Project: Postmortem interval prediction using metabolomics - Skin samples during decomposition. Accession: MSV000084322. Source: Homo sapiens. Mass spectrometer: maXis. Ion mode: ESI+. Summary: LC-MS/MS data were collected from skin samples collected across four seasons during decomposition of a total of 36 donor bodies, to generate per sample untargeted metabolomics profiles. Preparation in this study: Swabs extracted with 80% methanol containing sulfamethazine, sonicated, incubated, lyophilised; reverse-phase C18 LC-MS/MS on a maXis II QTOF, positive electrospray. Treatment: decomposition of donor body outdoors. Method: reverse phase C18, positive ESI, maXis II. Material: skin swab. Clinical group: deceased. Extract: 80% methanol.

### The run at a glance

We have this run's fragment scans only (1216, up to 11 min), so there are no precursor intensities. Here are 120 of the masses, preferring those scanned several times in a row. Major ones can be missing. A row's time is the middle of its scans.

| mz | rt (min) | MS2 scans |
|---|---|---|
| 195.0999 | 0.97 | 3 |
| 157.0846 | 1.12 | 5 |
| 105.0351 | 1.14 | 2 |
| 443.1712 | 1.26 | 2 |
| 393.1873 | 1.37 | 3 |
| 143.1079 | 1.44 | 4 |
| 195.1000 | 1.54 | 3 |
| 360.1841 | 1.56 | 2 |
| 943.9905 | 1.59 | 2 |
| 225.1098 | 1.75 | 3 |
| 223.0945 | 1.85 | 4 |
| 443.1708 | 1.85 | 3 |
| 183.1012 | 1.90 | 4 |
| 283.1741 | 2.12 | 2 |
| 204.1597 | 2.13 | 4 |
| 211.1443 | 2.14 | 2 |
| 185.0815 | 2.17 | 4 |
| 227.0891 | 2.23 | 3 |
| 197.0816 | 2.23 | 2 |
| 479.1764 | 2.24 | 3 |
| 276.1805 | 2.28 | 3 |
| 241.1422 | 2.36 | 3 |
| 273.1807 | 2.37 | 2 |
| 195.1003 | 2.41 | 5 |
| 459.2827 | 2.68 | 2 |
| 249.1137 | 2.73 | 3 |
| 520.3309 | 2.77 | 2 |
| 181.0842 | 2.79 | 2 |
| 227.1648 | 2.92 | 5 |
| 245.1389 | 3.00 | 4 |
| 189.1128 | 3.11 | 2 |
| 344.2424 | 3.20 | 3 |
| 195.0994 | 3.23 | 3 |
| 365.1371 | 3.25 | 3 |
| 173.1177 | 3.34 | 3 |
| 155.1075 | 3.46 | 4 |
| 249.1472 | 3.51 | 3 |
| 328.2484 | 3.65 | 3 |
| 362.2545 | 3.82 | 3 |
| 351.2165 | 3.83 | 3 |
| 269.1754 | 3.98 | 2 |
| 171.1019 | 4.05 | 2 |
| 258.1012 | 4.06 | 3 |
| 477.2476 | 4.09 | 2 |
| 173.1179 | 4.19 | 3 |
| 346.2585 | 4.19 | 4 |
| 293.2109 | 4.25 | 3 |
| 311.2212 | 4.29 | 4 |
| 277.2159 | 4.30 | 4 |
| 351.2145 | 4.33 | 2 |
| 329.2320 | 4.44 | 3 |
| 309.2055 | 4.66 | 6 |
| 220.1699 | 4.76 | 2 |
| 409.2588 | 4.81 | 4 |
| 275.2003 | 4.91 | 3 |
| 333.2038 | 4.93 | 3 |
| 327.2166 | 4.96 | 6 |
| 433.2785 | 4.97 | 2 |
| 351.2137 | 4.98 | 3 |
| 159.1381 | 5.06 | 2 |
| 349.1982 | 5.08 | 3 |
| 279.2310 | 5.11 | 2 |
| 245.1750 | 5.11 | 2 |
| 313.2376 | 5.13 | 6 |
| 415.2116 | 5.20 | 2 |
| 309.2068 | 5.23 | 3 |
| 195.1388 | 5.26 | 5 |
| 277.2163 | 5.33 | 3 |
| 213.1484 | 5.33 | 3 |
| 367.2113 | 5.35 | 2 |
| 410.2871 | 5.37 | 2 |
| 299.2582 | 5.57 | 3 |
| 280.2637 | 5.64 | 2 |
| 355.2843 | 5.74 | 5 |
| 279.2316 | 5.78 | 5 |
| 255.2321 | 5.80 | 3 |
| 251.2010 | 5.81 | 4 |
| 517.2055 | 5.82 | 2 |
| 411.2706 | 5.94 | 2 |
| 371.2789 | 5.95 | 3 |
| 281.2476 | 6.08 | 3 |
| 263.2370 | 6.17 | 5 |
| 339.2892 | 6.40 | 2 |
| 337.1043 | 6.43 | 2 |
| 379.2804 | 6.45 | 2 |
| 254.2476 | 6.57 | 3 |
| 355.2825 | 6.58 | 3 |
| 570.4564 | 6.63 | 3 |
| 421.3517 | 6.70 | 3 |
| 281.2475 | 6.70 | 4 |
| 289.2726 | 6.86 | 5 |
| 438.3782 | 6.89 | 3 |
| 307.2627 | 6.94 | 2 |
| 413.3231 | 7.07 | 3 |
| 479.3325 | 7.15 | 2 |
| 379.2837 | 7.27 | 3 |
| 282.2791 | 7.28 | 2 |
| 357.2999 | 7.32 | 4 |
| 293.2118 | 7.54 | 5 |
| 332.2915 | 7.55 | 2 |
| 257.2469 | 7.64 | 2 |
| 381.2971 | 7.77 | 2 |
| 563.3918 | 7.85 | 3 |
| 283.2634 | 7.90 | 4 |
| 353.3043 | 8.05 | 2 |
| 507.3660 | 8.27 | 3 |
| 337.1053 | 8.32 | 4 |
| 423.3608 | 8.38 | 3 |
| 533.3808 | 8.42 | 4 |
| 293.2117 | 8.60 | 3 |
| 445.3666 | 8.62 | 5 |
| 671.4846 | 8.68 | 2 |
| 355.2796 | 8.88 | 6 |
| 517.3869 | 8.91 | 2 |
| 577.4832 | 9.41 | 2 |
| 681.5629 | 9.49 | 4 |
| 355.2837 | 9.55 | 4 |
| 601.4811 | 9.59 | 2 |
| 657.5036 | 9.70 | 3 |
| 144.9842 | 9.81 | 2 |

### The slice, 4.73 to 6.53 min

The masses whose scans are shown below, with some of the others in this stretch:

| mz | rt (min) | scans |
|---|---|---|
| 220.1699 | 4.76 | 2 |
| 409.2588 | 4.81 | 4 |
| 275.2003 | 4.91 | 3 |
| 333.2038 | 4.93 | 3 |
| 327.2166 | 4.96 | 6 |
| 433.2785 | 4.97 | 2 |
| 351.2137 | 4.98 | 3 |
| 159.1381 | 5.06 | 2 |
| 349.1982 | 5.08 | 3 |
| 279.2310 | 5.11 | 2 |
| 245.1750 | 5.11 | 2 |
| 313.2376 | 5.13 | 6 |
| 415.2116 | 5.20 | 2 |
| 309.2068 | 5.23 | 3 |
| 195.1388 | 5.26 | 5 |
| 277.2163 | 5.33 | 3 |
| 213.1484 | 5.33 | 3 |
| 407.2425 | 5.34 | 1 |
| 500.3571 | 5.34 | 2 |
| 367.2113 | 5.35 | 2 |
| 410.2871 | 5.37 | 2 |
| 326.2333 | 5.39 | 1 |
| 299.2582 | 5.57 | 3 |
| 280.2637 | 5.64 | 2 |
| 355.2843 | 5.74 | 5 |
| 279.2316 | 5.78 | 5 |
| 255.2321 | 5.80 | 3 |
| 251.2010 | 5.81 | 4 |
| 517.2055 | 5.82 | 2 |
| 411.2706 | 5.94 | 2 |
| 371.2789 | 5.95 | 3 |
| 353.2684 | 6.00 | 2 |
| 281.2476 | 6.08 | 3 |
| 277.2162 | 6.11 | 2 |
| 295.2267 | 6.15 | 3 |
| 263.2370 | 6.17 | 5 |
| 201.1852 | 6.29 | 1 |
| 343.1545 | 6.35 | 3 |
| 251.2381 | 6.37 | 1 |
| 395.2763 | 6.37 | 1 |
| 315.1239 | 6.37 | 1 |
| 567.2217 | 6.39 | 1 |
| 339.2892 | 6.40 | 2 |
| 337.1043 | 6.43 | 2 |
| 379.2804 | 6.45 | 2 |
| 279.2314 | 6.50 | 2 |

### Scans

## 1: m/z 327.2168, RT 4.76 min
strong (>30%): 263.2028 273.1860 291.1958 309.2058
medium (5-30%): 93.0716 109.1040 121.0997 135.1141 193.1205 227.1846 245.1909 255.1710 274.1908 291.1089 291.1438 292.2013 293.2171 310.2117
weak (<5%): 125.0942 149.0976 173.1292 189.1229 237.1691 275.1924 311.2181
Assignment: Fragment formulas: 309.2058 C18H29O4+, 291.1958 C18H27O3+, 273.1860 C18H25O2+, 263.2028 C17H27O2+, 245.1909 C17H25O+. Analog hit: 13,14-dihydro-15-keto Prostaglandin E1 | CCCCCC(=O)CCC1C(O)CC(=O)C1CCCCCCC(=O)O | [M+H]+ | delta -28.0313 | -C2H4. So [M+H]+ of C18H30O5. Treat the relationship as a lead only.

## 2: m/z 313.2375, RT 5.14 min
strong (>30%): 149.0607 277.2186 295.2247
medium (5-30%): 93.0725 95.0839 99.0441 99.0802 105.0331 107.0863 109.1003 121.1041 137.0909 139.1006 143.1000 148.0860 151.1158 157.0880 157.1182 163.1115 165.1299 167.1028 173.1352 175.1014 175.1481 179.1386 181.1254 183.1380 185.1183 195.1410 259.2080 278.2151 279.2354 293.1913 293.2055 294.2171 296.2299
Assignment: Peaks explained: 295.2247 C18H31O3+, 277.2186 C18H29O2+, 149.0607 C9H9O2+. Ion formula probably C18H33O4+. Confidence 0.87. Likely class: Fatty Acyls.

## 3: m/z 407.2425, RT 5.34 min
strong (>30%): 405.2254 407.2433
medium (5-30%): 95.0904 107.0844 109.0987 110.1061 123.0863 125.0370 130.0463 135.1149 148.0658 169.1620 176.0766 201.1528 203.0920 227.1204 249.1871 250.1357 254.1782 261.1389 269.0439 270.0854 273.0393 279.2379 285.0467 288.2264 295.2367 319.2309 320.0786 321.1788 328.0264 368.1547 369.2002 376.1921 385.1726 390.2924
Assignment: Ion formula probably C23H35O6+. Another ion of the same compound would help confirm this.

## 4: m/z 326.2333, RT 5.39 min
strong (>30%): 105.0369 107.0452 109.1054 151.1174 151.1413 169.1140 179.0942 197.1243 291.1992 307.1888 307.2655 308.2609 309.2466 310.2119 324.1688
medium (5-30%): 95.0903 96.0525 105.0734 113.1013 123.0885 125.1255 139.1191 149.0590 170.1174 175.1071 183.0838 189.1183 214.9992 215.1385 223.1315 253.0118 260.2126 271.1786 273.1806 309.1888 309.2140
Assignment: Precursor loses H2O + NH3 to 291.1992. Ion formula probably C18H32NO4+. A better scan would help confirm this. Some main peaks are unassigned, so the spectrum may be mixed.

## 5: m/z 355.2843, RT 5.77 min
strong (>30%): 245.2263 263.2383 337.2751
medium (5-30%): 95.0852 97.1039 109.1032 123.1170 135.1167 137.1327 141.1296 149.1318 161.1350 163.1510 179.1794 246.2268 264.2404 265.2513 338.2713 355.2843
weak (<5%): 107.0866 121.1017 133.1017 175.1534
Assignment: Peaks explained: 337.2751 C21H37O3+, 263.2383 C18H31O+, 245.2263 C18H29+, 179.1794 C13H23+, 123.1170 C9H15+, 95.0852 C7H11+. [M+H]+ of MG 18:2, C21H38O4; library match, given at the level the spectrum supports. Belongs to monoacylglycerol.

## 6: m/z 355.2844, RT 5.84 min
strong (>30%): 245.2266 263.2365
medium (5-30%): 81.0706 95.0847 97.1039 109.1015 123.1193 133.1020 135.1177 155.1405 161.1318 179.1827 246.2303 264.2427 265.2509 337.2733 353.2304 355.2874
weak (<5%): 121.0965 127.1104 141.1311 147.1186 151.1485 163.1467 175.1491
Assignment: Neutral losses: H2O (water) to 337.2733. MG 18:2, C21H38O4, [M+H]+ (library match). The chain is known only by its carbons and double bonds. Belongs to monoacylglycerol.

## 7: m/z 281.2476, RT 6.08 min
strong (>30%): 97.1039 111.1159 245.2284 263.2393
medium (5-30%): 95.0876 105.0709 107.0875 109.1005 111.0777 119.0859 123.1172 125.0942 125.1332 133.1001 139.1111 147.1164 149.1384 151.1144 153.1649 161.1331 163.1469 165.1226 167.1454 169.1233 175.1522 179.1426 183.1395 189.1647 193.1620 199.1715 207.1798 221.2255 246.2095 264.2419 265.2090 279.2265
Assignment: Peaks explained: 263.2393 C18H31O+, 245.2284 C18H29+, 199.1715 C12H23O2+, 125.1332 C9H17+, 111.1159 C8H15+, 109.1005 C8H13+. Ion formula C18H33O2+; adduct and structure open. Confidence 0.99.

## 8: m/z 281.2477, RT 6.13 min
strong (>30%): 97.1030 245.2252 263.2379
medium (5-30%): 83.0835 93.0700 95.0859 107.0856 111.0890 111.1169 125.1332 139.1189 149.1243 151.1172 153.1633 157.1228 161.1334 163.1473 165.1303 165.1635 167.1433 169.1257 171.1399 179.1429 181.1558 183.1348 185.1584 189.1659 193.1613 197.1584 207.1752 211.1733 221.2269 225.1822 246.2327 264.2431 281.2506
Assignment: Fragments: 263.2379 C18H31O+, 245.2252 C18H29+. Likely formula C18H32O2 ([M+H]+, ion C18H33O2+). Confidence 0.94.

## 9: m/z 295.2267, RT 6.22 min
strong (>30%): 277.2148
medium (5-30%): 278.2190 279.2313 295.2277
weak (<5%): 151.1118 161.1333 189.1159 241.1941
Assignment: Peaks explained: 277.2148 C18H29O2+, 241.1941 C18H25+, 161.1333 C12H17+. Likely formula C18H30O3 ([M+H]+, ion C18H31O3+). Confidence 0.95.

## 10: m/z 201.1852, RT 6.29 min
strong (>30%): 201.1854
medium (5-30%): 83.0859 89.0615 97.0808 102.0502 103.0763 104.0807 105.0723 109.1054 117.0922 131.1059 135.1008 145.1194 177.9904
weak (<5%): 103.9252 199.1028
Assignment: Assigned product ions: 131.1059 C7H15O2+, 117.0922 C6H13O2+, 103.0763 C5H11O2+. Ion formula probably C12H25O2+.

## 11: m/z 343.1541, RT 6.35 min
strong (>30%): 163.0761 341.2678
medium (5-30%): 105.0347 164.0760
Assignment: Likely Di(propylene glycol) dibenzoate, CC(COCC(C)OC(=O)c1ccccc1)OC(=O)c1ccccc1 (C20H22O5, [M+H]+). A better scan would help confirm this. Confidence 0.74.
Chance of each structure for C20H22O5 [M+H]+:
  Di(propylene glycol) dibenzoate, CC(COCC(C)OC(=O)c1ccccc1)OC(=O)c1ccccc1 (74%)
  2-(2-benzoyloxypropoxy)propyl benzoate, CC(COC(=O)c1ccccc1)OCC(C)OC(=O)c1ccccc1 (3%)
  none of these (23%)

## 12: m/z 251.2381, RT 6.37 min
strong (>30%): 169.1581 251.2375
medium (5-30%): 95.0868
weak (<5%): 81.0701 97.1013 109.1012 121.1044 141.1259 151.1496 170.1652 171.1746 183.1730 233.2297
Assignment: Fragments: 169.1581 C11H21O+, 141.1259 C9H17O+, 97.1013 C7H13+, 95.0868 C7H11+. Likely formula C17H30O ([M+H]+, ion C17H31O+). Confidence 0.83.
Chance of each structure for C17H30O [M+H]+:
  CCCCCCCCC(=O)C=CC1CCCCC1 (in silico) (15%)
  1,5-dicyclohexylpentan-3-one, O=C(CCC1CCCCC1)CCC1CCCCC1 (3%)
  none of these (82%)

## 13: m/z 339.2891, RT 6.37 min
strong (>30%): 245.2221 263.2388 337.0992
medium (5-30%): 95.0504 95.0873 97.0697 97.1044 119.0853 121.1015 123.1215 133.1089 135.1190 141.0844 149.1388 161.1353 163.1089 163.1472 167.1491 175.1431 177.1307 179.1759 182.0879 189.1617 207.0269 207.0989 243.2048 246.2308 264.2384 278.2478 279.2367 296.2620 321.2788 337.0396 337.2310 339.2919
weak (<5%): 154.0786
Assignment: Fragments: 321.2788 C21H37O2+, 263.2388 C18H31O+, 119.0853 C9H11+, 95.0873 C7H11+. Ion formula C21H39O3+; adduct and structure open. Some main peaks are unassigned, so the spectrum may be mixed.

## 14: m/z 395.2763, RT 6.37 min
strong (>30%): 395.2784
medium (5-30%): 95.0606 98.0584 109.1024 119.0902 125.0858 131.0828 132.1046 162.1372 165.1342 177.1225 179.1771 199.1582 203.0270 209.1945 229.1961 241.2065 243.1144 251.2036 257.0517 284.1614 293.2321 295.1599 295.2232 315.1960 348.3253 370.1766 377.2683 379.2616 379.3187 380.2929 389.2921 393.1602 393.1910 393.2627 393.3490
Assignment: Precursor loses H2O to 377.2683. Ion formula probably C21H40NaO5+. Another ion of the same compound would help confirm this.

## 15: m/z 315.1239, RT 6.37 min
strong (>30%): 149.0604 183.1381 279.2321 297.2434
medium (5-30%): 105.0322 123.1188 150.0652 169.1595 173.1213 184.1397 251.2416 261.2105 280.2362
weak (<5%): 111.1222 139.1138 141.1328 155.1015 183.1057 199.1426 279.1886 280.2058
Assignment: Fragments: 149.0604 C9H9O2+, 105.0322 C7H5O+. Tentatively Diethylene glycol dibenzoate, O=C(OCCOCCOC(=O)c1ccccc1)c1ccccc1 (C18H18O5, [M+H]+). Some main peaks are unassigned, so the spectrum may be mixed.

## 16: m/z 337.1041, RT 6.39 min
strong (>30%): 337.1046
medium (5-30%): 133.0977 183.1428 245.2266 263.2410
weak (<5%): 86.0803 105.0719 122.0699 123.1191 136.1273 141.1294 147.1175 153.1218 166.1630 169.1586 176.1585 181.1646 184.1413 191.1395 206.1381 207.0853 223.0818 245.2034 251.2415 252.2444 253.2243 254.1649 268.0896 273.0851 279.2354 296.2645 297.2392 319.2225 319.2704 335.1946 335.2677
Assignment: Ion formula probably C18H18NaO5+. Another ion of the same compound would help confirm this.

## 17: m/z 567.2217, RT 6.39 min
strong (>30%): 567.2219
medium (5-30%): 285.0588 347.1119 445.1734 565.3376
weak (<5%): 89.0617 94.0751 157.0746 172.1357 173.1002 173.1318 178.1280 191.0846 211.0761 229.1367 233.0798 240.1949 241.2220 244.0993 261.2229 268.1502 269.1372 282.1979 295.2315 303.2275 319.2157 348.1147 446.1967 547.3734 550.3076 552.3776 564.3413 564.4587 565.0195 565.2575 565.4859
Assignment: Ion formula probably C29H36NaO10+. A better scan would help confirm this.

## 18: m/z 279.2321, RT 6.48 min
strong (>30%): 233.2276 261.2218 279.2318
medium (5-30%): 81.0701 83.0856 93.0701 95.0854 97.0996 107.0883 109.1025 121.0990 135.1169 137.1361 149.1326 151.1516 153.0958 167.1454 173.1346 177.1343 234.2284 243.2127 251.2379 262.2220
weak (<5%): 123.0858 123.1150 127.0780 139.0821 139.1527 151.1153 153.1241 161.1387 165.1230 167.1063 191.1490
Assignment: Ion formula C18H31O2+; adduct and structure open. Confidence 1.00.

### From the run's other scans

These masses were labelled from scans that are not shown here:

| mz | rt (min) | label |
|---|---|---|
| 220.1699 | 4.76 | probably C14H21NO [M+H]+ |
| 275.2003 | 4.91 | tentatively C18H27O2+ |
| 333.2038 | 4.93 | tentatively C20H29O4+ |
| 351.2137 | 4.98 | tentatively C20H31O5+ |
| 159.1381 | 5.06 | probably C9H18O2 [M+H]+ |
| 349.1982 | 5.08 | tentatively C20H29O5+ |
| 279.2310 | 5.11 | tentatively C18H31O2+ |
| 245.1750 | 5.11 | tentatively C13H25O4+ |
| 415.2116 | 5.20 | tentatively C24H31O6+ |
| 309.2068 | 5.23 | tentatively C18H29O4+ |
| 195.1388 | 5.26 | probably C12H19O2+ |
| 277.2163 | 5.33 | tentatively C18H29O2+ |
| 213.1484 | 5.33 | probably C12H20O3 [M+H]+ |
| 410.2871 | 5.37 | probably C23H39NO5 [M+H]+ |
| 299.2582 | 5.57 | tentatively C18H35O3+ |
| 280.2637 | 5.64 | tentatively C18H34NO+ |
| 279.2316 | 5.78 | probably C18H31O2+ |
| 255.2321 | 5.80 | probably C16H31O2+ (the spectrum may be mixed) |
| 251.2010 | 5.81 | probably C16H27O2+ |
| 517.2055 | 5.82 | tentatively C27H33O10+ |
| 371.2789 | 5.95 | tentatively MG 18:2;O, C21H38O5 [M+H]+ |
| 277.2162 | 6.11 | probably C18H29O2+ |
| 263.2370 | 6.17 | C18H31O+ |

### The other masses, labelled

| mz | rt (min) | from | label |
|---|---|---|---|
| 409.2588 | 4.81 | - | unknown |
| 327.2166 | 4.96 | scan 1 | probably C18H30O5 [M+H]+ |
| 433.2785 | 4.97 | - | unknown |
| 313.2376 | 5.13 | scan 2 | tentatively C18H33O4+ |
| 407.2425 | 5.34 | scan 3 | tentatively C23H35O6+ |
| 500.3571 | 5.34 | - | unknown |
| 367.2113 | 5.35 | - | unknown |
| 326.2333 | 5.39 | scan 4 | tentatively C18H32NO4+ (the spectrum may be mixed) |
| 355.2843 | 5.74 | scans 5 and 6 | putatively MG 18:2, C21H38O4 [M+H]+ |
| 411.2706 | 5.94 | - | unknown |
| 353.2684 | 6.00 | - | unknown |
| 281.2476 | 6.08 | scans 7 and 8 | probably C18H32O2 [M+H]+ |
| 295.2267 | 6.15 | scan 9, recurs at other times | probably C18H30O3 [M+H]+ (perhaps background, or a peak's tail) |
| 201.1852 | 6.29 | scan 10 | tentatively C12H25O2+ |
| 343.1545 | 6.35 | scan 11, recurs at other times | likely Di(propylene glycol) dibenzoate, C20H22O5 [M+H]+, usually a lab contaminant (perhaps background, or a peak's tail) |
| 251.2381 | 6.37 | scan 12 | probably C17H30O [M+H]+ |
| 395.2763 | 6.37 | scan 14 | tentatively C21H40NaO5+ |
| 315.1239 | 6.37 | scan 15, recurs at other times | tentatively Diethylene glycol dibenzoate, C18H18O5 [M+H]+ (the spectrum may be mixed), usually a lab contaminant (perhaps background, or a peak's tail) |
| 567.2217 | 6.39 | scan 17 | tentatively C29H36NaO10+ |
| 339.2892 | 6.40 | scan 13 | probably C21H39O3+ (the spectrum may be mixed) |
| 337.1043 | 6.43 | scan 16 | tentatively C18H18NaO5+ |
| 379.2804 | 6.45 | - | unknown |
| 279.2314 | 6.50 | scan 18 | C18H31O2+ |